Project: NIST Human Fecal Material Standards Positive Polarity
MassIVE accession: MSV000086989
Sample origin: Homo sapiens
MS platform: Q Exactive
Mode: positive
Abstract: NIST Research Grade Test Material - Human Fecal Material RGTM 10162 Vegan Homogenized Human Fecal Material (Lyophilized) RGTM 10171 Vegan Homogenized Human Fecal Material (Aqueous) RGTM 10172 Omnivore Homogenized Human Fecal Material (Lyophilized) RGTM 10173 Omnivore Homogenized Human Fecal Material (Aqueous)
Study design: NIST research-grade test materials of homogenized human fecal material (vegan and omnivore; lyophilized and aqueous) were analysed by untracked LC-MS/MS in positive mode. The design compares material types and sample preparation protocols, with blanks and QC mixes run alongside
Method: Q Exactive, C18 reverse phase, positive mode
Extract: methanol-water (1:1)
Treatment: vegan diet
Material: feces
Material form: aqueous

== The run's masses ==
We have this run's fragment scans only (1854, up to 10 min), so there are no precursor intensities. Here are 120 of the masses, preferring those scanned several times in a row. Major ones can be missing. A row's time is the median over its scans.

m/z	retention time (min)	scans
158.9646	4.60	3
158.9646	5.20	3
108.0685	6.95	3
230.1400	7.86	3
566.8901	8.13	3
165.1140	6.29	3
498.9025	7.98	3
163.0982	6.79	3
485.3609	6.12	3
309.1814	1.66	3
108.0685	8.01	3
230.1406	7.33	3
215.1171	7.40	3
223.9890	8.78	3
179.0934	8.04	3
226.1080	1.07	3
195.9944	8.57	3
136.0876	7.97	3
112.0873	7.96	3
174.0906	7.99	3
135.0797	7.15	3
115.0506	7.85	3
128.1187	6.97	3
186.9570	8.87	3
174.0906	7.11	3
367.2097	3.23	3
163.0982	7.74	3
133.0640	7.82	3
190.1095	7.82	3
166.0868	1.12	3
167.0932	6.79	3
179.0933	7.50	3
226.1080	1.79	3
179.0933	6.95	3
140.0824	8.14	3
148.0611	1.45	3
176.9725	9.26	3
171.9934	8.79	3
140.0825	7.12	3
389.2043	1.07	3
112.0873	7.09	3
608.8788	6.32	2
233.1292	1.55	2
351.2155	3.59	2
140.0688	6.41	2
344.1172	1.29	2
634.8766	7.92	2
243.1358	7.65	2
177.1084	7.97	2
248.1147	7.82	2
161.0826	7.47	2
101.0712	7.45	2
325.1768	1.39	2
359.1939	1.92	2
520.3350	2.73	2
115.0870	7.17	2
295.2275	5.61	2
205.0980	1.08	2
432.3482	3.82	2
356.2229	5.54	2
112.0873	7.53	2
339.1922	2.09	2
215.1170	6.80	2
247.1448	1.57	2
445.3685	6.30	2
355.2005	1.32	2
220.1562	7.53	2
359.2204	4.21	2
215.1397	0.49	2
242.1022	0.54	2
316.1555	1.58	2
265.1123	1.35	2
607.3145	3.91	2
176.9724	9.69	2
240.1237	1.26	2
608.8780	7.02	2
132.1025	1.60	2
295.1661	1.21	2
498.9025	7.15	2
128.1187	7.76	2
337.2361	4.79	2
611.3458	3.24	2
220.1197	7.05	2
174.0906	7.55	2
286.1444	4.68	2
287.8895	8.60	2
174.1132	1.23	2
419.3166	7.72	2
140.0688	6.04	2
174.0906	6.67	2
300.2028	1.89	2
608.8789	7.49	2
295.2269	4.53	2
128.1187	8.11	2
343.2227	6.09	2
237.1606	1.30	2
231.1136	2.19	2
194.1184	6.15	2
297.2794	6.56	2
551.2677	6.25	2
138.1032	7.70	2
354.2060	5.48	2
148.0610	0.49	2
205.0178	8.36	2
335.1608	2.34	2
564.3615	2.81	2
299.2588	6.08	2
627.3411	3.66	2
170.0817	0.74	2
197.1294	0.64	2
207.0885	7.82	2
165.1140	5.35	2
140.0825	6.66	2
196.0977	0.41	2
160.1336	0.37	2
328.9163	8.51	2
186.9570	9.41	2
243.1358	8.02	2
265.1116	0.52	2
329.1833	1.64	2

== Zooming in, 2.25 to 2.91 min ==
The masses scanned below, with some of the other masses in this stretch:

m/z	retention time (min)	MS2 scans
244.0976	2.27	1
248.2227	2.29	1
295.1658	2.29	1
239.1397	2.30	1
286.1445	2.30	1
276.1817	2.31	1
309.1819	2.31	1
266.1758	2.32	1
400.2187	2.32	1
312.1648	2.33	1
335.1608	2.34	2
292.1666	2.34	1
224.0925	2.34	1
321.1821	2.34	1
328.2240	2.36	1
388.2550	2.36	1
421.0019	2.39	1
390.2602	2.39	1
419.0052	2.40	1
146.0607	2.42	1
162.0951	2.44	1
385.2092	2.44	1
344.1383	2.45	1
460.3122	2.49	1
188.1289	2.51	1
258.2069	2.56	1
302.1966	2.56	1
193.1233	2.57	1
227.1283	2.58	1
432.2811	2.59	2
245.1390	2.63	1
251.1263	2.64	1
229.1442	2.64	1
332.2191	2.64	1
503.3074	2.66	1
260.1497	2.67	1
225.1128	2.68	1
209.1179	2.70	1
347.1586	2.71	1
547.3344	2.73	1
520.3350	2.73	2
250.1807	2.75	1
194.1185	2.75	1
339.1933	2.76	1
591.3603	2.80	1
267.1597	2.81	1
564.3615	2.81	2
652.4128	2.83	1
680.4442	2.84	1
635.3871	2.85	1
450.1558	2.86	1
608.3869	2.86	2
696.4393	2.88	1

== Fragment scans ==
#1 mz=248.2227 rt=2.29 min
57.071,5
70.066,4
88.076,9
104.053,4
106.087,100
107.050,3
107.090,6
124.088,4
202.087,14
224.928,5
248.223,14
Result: Likely formula C13H29NO3 ([M+H]+, ion C13H30NO3+).
Annotated peaks:
  57.071: C4H9+ (C9H21NO3 lost)
  70.066: C4H8N+
  88.076: C4H10NO+ (C9H20O2 lost)
  106.087: C4H12NO2+ (C9H18O lost)
  248.223: C13H30NO3+ precursor

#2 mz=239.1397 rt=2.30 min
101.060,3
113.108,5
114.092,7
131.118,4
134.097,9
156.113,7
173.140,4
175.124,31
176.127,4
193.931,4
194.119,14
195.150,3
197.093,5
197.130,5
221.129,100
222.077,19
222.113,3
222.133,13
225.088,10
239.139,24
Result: Composition C12H19N2O3+; not identified further.
Annotated peaks:
  113.108: C6H13N2+ (C6H6O3 lost)
  114.092: C6H12NO+ (C6H7NO2 lost)
  134.097: C9H12N+ (C3H7NO3 lost)
  175.124: C11H15N2+ (CH2O2 + H2O lost)
  194.119: C11H16NO2+ (CH3NO lost)
  197.093: C9H13N2O3+ (C3H6 lost)
  197.130: C10H17N2O2+ (C2H2O lost)
  221.129: C12H17N2O2+ (H2O lost)
  239.139: C12H19N2O3+ precursor

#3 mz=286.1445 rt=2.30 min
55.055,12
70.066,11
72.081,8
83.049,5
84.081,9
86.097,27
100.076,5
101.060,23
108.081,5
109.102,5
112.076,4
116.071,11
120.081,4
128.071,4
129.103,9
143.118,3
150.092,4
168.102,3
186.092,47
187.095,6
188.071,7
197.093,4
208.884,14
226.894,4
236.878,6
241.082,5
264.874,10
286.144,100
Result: Likely formula C17H19NO3 ([M+H]+, ion C17H20NO3+).
Annotated peaks:
  55.055: C4H7+
  70.066: C4H8N+
  72.081: C4H10N+
  83.049: C5H7O+
  84.081: C5H10N+
  86.097: C5H12N+
  100.076: C5H10NO+ (C12H10O2 lost)
  101.060: C5H9O2+ (C12H11NO lost)
  108.081: C7H10N+ (C10H10O3 lost)
  109.102: C8H13+ (C9H7NO3 lost)
  112.076: C6H10NO+ (C11H10O2 lost)
  116.071: C5H10NO2+ (C12H10O lost)
  120.081: C8H10N+ (C9H10O3 lost)
  128.071: C6H10NO2+ (C11H10O lost)
  150.092: C9H12NO+ (C8H8O2 lost)
  168.102: C9H14NO2+ (C8H6O lost)
  186.092: C12H12NO+ (C5H8O2 lost)
  188.071: C11H10NO2+ (C6H10O lost)
  286.144: C17H20NO3+ precursor

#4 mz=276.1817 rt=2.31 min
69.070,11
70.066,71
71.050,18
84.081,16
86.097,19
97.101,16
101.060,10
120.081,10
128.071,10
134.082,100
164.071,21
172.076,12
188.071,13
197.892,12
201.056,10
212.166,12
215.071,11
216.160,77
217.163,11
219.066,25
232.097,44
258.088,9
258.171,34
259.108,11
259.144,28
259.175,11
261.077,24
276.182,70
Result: Likely formula C13H25NO5 ([M+H]+, ion C13H26NO5+).
Annotated peaks:
  69.070: C5H9+
  70.066: C4H8N+
  71.050: C4H7O+
  84.081: C5H10N+ (C8H16O5 lost)
  86.097: C5H12N+ (C8H14O5 lost)
  97.101: C7H13+ (C6H13NO5 lost)
  101.060: C5H9O2+ (C8H17NO3 lost)
  120.081: C8H10N+
  128.071: C6H10NO2+ (C7H16O3 lost)
  134.082: C5H12NO3+ (C8H14O2 lost)
  212.166: C12H22NO2+ (CH2O2 + H2O lost)
  216.160: C11H22NO3+ (C2H4O2 lost)
  258.171: C13H24NO4+ (H2O lost)
  276.182: C13H26NO5+ precursor

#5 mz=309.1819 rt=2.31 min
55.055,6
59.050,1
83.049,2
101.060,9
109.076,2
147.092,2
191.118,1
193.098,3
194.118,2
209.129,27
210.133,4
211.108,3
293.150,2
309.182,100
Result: Best ion formula, uncertain: C16H25N2O4+. This spectrum alone may not be enough to confirm it.
Annotated peaks:
  55.055: C4H7+
  83.049: C5H7O+
  101.060: C5H9O2+
  109.076: C6H9N2+
  147.092: C9H11N2+ (C7H14O4 lost)
  193.098: C10H13N2O2+ (C6H12O2 lost)
  194.118: C11H16NO2+ (C5H9NO2 lost)
  209.129: C11H17N2O2+ (C5H8O2 lost)
  211.108: C10H15N2O3+ (C6H10O lost)
  293.150: C15H21N2O4+ (CH4 lost)
  309.182: C16H25N2O4+ precursor

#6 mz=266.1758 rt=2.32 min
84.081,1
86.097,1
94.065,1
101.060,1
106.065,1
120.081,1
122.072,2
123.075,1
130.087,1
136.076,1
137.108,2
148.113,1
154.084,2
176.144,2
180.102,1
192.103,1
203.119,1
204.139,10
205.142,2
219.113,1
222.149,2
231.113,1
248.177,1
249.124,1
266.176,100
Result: Best ion formula, uncertain: C15H24NO3+. This ion alone may not settle the call.
Annotated peaks:
  84.081: C5H10N+ (C10H14O3 lost)
  86.097: C5H12N+ (C10H12O3 lost)
  94.065: C6H8N+ (C9H16O3 lost)
  101.060: C5H9O2+ (C10H15NO lost)
  106.065: C7H8N+ (C8H16O3 lost)
  120.081: C8H10N+ (C7H14O3 lost)
  130.087: C6H12NO2+ (C9H12O lost)
  136.076: C8H10NO+ (C7H14O2 lost)
  148.113: C10H14N+ (C5H10O3 lost)
  176.144: C12H18N+ (C3H6O3 lost)
  180.102: C10H14NO2+ (C5H10O lost)
  192.103: C11H14NO2+ (C4H10O lost)
  204.139: C13H18NO+ (C2H6O2 lost)
  222.149: C13H20NO2+ (C2H4O lost)
  266.176: C15H24NO3+ precursor

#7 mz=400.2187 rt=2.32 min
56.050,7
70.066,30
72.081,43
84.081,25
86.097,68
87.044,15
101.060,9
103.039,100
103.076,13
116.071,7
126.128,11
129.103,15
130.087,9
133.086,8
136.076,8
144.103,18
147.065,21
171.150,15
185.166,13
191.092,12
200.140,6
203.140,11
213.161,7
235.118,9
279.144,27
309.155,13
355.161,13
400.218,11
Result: Best ion formula, uncertain: C16H34NO10+.
Annotated peaks:
  87.044: C4H7O2+
  101.060: C5H9O2+
  103.039: C4H7O3+
  103.076: C5H11O2+
  133.086: C6H13O3+
  147.065: C6H11O4+
  191.092: C8H15O5+
  235.118: C10H19O6+ (C6H15NO4 lost)
  279.144: C12H23O7+ (C4H11NO3 lost)
  309.155: C13H25O8+ (C3H9NO2 lost)
  355.161: C14H27O10+ (C2H7N lost)
  400.218: C16H34NO10+ precursor

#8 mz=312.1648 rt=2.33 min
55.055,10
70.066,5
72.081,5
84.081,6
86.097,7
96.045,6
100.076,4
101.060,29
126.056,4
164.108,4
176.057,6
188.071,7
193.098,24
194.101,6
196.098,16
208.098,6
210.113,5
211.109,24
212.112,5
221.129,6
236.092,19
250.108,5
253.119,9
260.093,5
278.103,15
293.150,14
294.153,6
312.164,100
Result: By mass alone: 164.108 C10H14NO+, 126.056 C6H8NO2+, 101.060 C5H9O2+, 100.076 C5H10NO+, 96.045 C5H6NO+, 86.097 C5H12N+, 84.081 C5H10N+, 72.081 C4H10N+, 70.066 C4H8N+, 55.055 C4H7+. Often a marker: 86.097 (leucine or isoleucine immonium), 84.081 (lysine or pipecolate immonium), 70.066 (proline immonium); isomers are possible. No confident formula. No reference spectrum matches.

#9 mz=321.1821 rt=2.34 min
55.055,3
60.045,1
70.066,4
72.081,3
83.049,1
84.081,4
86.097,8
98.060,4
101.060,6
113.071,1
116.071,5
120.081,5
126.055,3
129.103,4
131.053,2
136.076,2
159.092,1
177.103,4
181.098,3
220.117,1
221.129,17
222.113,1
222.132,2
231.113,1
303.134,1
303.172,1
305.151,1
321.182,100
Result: Best ion formula, uncertain: C17H25N2O4+. This ion alone may not settle the call.
Annotated peaks:
  55.055: C4H7+
  60.045: C2H6NO+
  70.066: C4H8N+
  72.081: C4H10N+
  83.049: C5H7O+
  84.081: C5H10N+
  86.097: C5H12N+
  98.060: C5H8NO+
  101.060: C5H9O2+
  113.071: C5H9N2O+
  116.071: C5H10NO2+
  120.081: C8H10N+
  126.055: C6H8NO2+ (C11H17NO2 lost)
  129.103: C6H13N2O+ (C11H12O3 lost)
  136.076: C8H10NO+ (C9H15NO3 lost)
  159.092: C10H11N2+ (C7H14O4 lost)
  177.103: C10H13N2O+ (C7H12O3 lost)
  181.098: C9H13N2O2+ (C8H12O2 lost)
  221.129: C12H17N2O2+ (C5H8O2 lost)
  222.113: C12H16NO3+ (C5H9NO lost)
  231.113: C13H15N2O2+ (C4H10O2 lost)
  303.172: C17H23N2O3+ (H2O lost)
  305.151: C16H21N2O4+ (CH4 lost)
  321.182: C17H25N2O4+ precursor

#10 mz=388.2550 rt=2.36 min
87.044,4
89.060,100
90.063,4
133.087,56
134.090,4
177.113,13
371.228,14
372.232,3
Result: Likely Octaethylene glycol, OCCOCCOCCOCCOCCOCCOCCOCCO (C16H34O9, [M+NH4]+).
Annotated peaks:
  87.044: C4H7O2+
  89.060: C4H9O2+ (*CCOCCO)
  133.087: C6H13O3+ (*CCOCCOCCO)
  177.113: C8H17O4+ (*CCOCCOCCOCCO)
  371.228: C16H35O9+ (NH3 lost)
Chance of each structure for C16H34O9 [M+NH4]+:
  Octaethylene glycol, OCCOCCOCCOCCOCCOCCOCCOCCO, p=90%
  something else, p=10%

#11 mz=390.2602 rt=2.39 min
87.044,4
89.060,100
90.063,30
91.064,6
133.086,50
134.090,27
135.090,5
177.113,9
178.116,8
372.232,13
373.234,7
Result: Candidate ion formulas, none certain: C18H36N3O6+, score 0.63. If right, neutral C18H35N3O6, [M+H]+. Assuming C18H36N3O6+: assigned product ions: 373.234 C18H33N2O6+, 177.113 C8H17O4+, 133.086 C6H13O3+, 89.060 C4H9O2+. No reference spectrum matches.

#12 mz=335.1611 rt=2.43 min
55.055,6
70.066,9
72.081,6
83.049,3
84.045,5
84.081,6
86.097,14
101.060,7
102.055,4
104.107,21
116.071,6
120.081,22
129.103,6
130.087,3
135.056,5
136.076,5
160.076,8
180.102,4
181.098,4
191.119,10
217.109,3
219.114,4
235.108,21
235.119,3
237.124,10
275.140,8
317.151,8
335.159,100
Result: Best ion formula, uncertain: C17H23N2O5+. This ion alone may not settle the call.
Annotated peaks:
  55.055: C4H7+
  70.066: C4H8N+
  72.081: C4H10N+
  83.049: C5H7O+
  84.045: C4H6NO+
  84.081: C5H10N+
  86.097: C5H12N+
  101.060: C5H9O2+
  102.055: C4H8NO2+
  104.107: C5H14NO+
  116.071: C5H10NO2+
  120.081: C8H10N+
  129.103: C6H13N2O+
  130.087: C6H12NO2+
  135.056: C7H7N2O+
  136.076: C8H10NO+ (C9H13NO4 lost)
  160.076: C10H10NO+ (C7H13NO4 lost)
  180.102: C10H14NO2+ (C7H9NO3 lost)
  181.098: C9H13N2O2+ (C8H10O3 lost)
  191.119: C11H15N2O+ (C6H8O4 lost)
  219.114: C12H15N2O2+ (C5H8O3 lost)
  235.108: C12H15N2O3+ (C5H8O2 lost)
  237.124: C12H17N2O3+ (C5H6O2 lost)
  275.140: C15H19N2O3+ (C2H4O2 lost)
  317.151: C17H21N2O4+ (H2O lost)
  335.159: C17H23N2O5+ precursor

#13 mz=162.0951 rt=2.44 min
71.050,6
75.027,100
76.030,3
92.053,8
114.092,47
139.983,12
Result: [M+H]+ of C7H15NOS; best candidate, uncertain: N-(2-methylsulfanylethyl)butanamide, CCCC(=O)NCCSC. Class: Fatty Acyls.
Annotated peaks:
  71.050: C4H7O+ (C3H9NS lost)
  75.027: C3H7S+ (C4H9NO lost)
  92.053: C3H10NS+ (C4H6O lost)
  114.092: C6H12NO+ (CH4S lost)
Chance of each structure for C7H15NOS [M+H]+:
  N-(2-methylsulfanylethyl)butanamide, CCCC(=O)NCCSC, p=67%
  something else, p=33%

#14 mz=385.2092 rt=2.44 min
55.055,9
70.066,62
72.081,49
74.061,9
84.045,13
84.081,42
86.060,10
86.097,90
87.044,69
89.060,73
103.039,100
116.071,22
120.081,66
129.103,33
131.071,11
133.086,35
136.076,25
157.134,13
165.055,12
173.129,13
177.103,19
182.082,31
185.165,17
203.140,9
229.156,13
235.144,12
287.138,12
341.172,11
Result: Candidate ion formulas, none certain: C17H29N4O6+, score 0.66. If right, neutral C17H28N4O6, [M+H]+. Assuming C17H29N4O6+: fragments: 341.172 C16H25N2O6+, 235.144 C13H19N2O2+, 229.156 C11H21N2O3+, 203.140 C9H19N2O3+, 185.165 C10H21N2O+, 182.082 C9H12NO3+, 177.103 C10H13N2O+, 173.129 C8H17N2O2+, 165.055 C9H9O3+, 157.134 C8H17N2O+, 136.076 C8H10NO+, 133.086 C6H13O3+, 131.071 C6H11O3+, 129.103 C6H13N2O+, 120.081 C8H10N+, 116.071 C5H10NO2+, 103.039 C4H7O3+, 89.060 C4H9O2+, 87.044 C4H7O2+, 86.097 C5H12N+, 86.060 C4H8NO+, 84.081 C5H10N+, 84.045 C4H6NO+, 74.061 C3H8NO+, 72.081 C4H10N+, 70.066 C4H8N+, 55.055 C4H7+. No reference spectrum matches.

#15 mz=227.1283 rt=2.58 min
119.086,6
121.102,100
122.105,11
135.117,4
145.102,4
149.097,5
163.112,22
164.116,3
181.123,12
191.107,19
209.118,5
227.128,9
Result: Composition C12H19O4+; not identified further.
Annotated peaks:
  119.086: C9H11+ (C3H8O4 lost)
  121.102: C9H13+ (C3H6O4 lost)
  135.117: C10H15+ (C2H4O4 lost)
  149.097: C10H13O+ (C2H6O3 lost)
  163.112: C11H15O+ (CH2O2 + H2O lost)
  181.123: C11H17O2+ (CH2O2 lost)
  191.107: C12H15O2+ (2 H2O lost)
  209.118: C12H17O3+ (H2O lost)
  227.128: C12H19O4+ precursor

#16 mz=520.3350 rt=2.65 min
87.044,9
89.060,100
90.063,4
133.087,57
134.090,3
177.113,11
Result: [M+NH4]+, C22H46O12, OCCOCCOCCOCCOCCOCCOCCOCCOCCOCCOCCO, undecaethylene glycol [level 2] A positional isomer or stereoisomer could give the same spectrum.
Annotated peaks:
  87.044: C4H7O2+
  89.060: C4H9O2+ (*CCOCCO)
  133.087: C6H13O3+ (*CCOCCOCCO)
  177.113: C8H17O4+ (*CCOCCOCCOCCO)

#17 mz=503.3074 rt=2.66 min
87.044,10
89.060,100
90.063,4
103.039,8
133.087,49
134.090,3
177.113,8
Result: Appears at about the same time as scan 16, and together they fit one molecule, C22H46O12, as [M+NH4]+ there and [M+H]+ here. undecaethylene glycol, C22H46O12, [M+H]+, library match (level 2). SMILES OCCOCCOCCOCCOCCOCCOCCOCCOCCOCCOCCO.
Annotated peaks:
  87.044: C4H7O2+
  89.060: C4H9O2+ (*CCOCCO)
  133.087: C6H13O3+ (*CCOCCOCCO)
  177.113: C8H17O4+ (*CCOCCOCCOCCO)

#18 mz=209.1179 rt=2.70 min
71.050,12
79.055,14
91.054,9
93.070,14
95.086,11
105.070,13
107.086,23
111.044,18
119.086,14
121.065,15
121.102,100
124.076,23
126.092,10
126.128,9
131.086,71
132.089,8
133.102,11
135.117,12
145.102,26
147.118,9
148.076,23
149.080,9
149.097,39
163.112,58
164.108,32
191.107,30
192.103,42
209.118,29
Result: Composition C12H17O3+; not identified further.
Annotated peaks:
  71.050: C4H7O+ (C8H10O2 lost)
  79.055: C6H7+ (C6H10O3 lost)
  91.054: C7H7+ (C5H10O3 lost)
  93.070: C7H9+ (C5H8O3 lost)
  95.086: C7H11+ (C5H6O3 lost)
  105.070: C8H9+ (C4H8O3 lost)
  107.086: C8H11+ (C4H6O3 lost)
  111.044: C6H7O2+ (C6H10O lost)
  119.086: C9H11+ (C3H6O3 lost)
  121.065: C8H9O+ (C4H8O2 lost)
  121.102: C9H13+ (C3H4O3 lost)
  131.086: C10H11+ (C2H6O3 lost)
  133.102: C10H13+ (C2H4O3 lost)
  135.117: C10H15+ (C2H2O3 lost)
  145.102: C11H13+ (CH2O2 + H2O lost)
  147.118: C11H15+ (CH2O3 lost)
  149.097: C10H13O+ (C2H4O2 lost)
  163.112: C11H15O+ (CH2O2 lost)
  191.107: C12H15O2+ (H2O lost)
  209.118: C12H17O3+ precursor

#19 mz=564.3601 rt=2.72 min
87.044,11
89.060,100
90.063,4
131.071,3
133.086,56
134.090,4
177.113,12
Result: [M+NH4]+ of dodecaethylene glycol (C24H50O13); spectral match. OCCOCCOCCOCCOCCOCCOCCOCCOCCOCCOCCOCCO A positional isomer or stereoisomer could give the same spectrum.
Annotated peaks:
  87.044: C4H7O2+
  89.060: C4H9O2+ (*CCOCCO)
  131.071: C6H11O3+
  133.086: C6H13O3+ (*CCOCCOCCO)
  177.113: C8H17O4+ (*CCOCCOCCOCCO)

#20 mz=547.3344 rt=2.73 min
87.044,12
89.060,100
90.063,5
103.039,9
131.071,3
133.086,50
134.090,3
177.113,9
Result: Elutes with scan 19, and together they fit one molecule, C24H50O13, as [M+NH4]+ there and [M+H]+ here. Likely dodecaethylene glycol, OCCOCCOCCOCCOCCOCCOCCOCCOCCOCCOCCOCCO (C24H50O13, [M+H]+).
Annotated peaks:
  87.044: C4H7O2+
  89.060: C4H9O2+ (*CCOCCO)
  103.039: C4H7O3+
  133.086: C6H13O3+ (*CCOCCOCCO)
  177.113: C8H17O4+ (*CCOCCOCCOCCO)
Chance of each structure for C24H50O13 [M+H]+:
  dodecaethylene glycol, OCCOCCOCCOCCOCCOCCOCCOCCOCCOCCOCCOCCO, p=84%
  something else, p=16%

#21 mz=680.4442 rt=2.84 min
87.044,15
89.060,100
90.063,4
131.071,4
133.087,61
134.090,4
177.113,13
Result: Likely formula C30H62O15 ([M+NH4]+, ion C30H66NO15+).
Annotated peaks:
  87.044: C4H7O2+
  89.060: C4H9O2+
  133.087: C6H13O3+
  177.113: C8H17O4+
Chance of each structure for C30H62O15 [M+NH4]+:
  CCOCCOCCOCCOCCOCCOCCOCCOCCOCCOCCOCCOCCOCCOCCO, p=43%
  OCCOCCOCCOCCOCCOCCOCCCCOCCOCCOCCOCCOCCOCCOCCO, p=17%
  something else, p=40%

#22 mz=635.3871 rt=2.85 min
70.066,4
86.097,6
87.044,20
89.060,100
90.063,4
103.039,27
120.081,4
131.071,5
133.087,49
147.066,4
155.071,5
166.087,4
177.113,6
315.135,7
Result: Likely HO-PEG14-OH, OCCOCCOCCOCCOCCOCCOCCOCCOCCOCCOCCOCCOCCOCCO (C28H58O15, [M+H]+).
Annotated peaks:
  87.044: C4H7O2+
  89.060: C4H9O2+ (*CCOCCO)
  103.039: C4H7O3+
  131.071: C6H11O3+
  133.087: C6H13O3+ (*CCOCCOCCO)
  155.071: C8H11O3+
  177.113: C8H17O4+ (*CCOCCOCCOCCO)
Chance of each structure for C28H58O15 [M+H]+:
  HO-PEG14-OH, OCCOCCOCCOCCOCCOCCOCCOCCOCCOCCOCCOCCOCCOCCO, p=79%
  something else, p=21%

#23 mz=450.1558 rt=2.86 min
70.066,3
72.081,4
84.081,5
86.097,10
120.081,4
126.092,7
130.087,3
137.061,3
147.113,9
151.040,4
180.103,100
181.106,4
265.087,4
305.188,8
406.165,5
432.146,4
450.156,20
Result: Likely formula C25H23NO7 ([M+H]+, ion C25H24NO7+).
Annotated peaks:
  72.081: C4H10N+
  84.081: C5H10N+
  86.097: C5H12N+
  126.092: C7H12NO+
  180.103: C10H14NO2+
  265.087: C17H13O3+ (C8H11NO4 lost)
  450.156: C25H24NO7+ precursor

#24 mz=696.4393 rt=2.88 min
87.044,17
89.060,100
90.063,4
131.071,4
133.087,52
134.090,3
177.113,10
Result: Likely HO-PEG15-OH, OCCOCCOCCOCCOCCOCCOCCOCCOCCOCCOCCOCCOCCOCCOCCO (C30H62O16, [M+NH4]+).
Annotated peaks:
  87.044: C4H7O2+
  89.060: C4H9O2+ (*CCOCCO)
  131.071: C6H11O3+
  133.087: C6H13O3+ (*CCOCCOCCO)
  177.113: C8H17O4+ (*CCOCCOCCOCCO)
Chance of each structure for C30H62O16 [M+NH4]+:
  HO-PEG15-OH, OCCOCCOCCOCCOCCOCCOCCOCCOCCOCCOCCOCCOCCOCCOCCO, p=89%
  something else, p=11%

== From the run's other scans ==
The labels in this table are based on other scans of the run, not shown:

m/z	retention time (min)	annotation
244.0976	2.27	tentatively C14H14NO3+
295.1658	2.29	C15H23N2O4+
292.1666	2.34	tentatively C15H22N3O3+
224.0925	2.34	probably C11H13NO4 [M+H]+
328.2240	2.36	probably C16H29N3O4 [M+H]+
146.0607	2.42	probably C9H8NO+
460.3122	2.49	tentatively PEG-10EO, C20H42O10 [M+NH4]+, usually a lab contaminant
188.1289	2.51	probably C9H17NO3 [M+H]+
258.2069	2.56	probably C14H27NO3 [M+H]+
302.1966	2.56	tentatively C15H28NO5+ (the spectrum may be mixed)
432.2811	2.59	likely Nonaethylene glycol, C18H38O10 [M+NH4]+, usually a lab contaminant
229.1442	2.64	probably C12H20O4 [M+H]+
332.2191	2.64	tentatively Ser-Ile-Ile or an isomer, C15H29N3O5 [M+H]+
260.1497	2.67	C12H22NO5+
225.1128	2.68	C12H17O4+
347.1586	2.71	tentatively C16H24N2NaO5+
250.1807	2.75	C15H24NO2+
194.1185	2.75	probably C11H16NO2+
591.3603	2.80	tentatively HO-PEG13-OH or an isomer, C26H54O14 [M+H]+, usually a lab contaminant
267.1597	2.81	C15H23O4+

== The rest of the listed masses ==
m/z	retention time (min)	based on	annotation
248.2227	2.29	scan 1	probably C13H29NO3 [M+H]+
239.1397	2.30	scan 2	C12H19N2O3+
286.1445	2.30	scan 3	probably C17H19NO3 [M+H]+
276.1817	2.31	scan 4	probably C13H25NO5 [M+H]+
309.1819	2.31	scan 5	tentatively C16H25N2O4+
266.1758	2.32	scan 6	tentatively C15H24NO3+
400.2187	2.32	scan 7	tentatively C16H34NO10+
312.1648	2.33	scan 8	unassigned
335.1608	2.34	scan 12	tentatively C17H23N2O5+
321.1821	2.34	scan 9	tentatively C17H25N2O4+
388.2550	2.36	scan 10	likely Octaethylene glycol, C16H34O9 [M+NH4]+, usually a lab contaminant
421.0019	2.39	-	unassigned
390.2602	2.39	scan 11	unassigned
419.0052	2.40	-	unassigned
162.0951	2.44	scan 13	tentatively N-(2-methylsulfanylethyl)butanamide, C7H15NOS [M+H]+
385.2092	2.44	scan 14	unassigned
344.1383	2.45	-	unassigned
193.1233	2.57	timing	probably [M+H-2H2O]+ of the molecule that gives 229.1442 (C12H20O4)
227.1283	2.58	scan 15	C12H19O4+
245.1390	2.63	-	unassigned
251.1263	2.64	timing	probably [M+Na]+ of the molecule that gives 229.1442 (C12H20O4)
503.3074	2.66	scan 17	putatively undecaethylene glycol, C22H46O12 [M+H]+, usually a lab contaminant
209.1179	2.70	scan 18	C12H17O3+
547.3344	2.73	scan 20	likely dodecaethylene glycol, C24H50O13 [M+H]+, usually a lab contaminant
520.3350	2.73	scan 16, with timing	probably [M+NH4]+ of the molecule that gives 503.3074 (putatively undecaethylene glycol), usually a lab contaminant
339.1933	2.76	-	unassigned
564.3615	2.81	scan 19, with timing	probably [M+NH4]+ of the molecule that gives 547.3344 (likely dodecaethylene glycol), usually a lab contaminant
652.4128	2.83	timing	probably [M+NH4]+ of the molecule that gives 635.3871 (likely HO-PEG14-OH), usually a lab contaminant
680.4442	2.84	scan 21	probably C30H62O15 [M+NH4]+, in a PEG-type series, so probably a contaminant
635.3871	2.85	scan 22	likely HO-PEG14-OH, C28H58O15 [M+H]+, usually a lab contaminant
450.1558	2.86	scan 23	probably C25H23NO7 [M+H]+
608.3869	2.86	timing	probably [M+NH4]+ of the molecule that gives 591.3603 (tentatively HO-PEG13-OH or an isomer), usually a lab contaminant
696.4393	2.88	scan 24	likely HO-PEG15-OH, C30H62O16 [M+NH4]+, usually a lab contaminant

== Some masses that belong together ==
- At 2.64 min, 3 masses probably come from one molecule, C12H20O4: 229.1442 [M+H]+, 251.1263 [M+Na]+ and 193.1233 [M+H-2H2O]+.
- At 2.66 min, 2 masses probably come from one molecule, putatively undecaethylene glycol (C22H46O12), usually a lab contaminant: 503.3074 [M+H]+ and 520.3350 [M+NH4]+.
- At 2.73 min, 2 masses probably come from one molecule, likely dodecaethylene glycol (C24H50O13), usually a lab contaminant: 547.3344 [M+H]+ and 564.3615 [M+NH4]+.
- At 2.80 min, 2 masses probably come from one molecule, tentatively HO-PEG13-OH or an isomer (C26H54O14), usually a lab contaminant: 591.3603 [M+H]+ and 608.3869 [M+NH4]+.
- At 2.85 min, 2 masses probably come from one molecule, likely HO-PEG14-OH (C28H58O15), usually a lab contaminant: 635.3871 [M+H]+ and 652.4128 [M+NH4]+.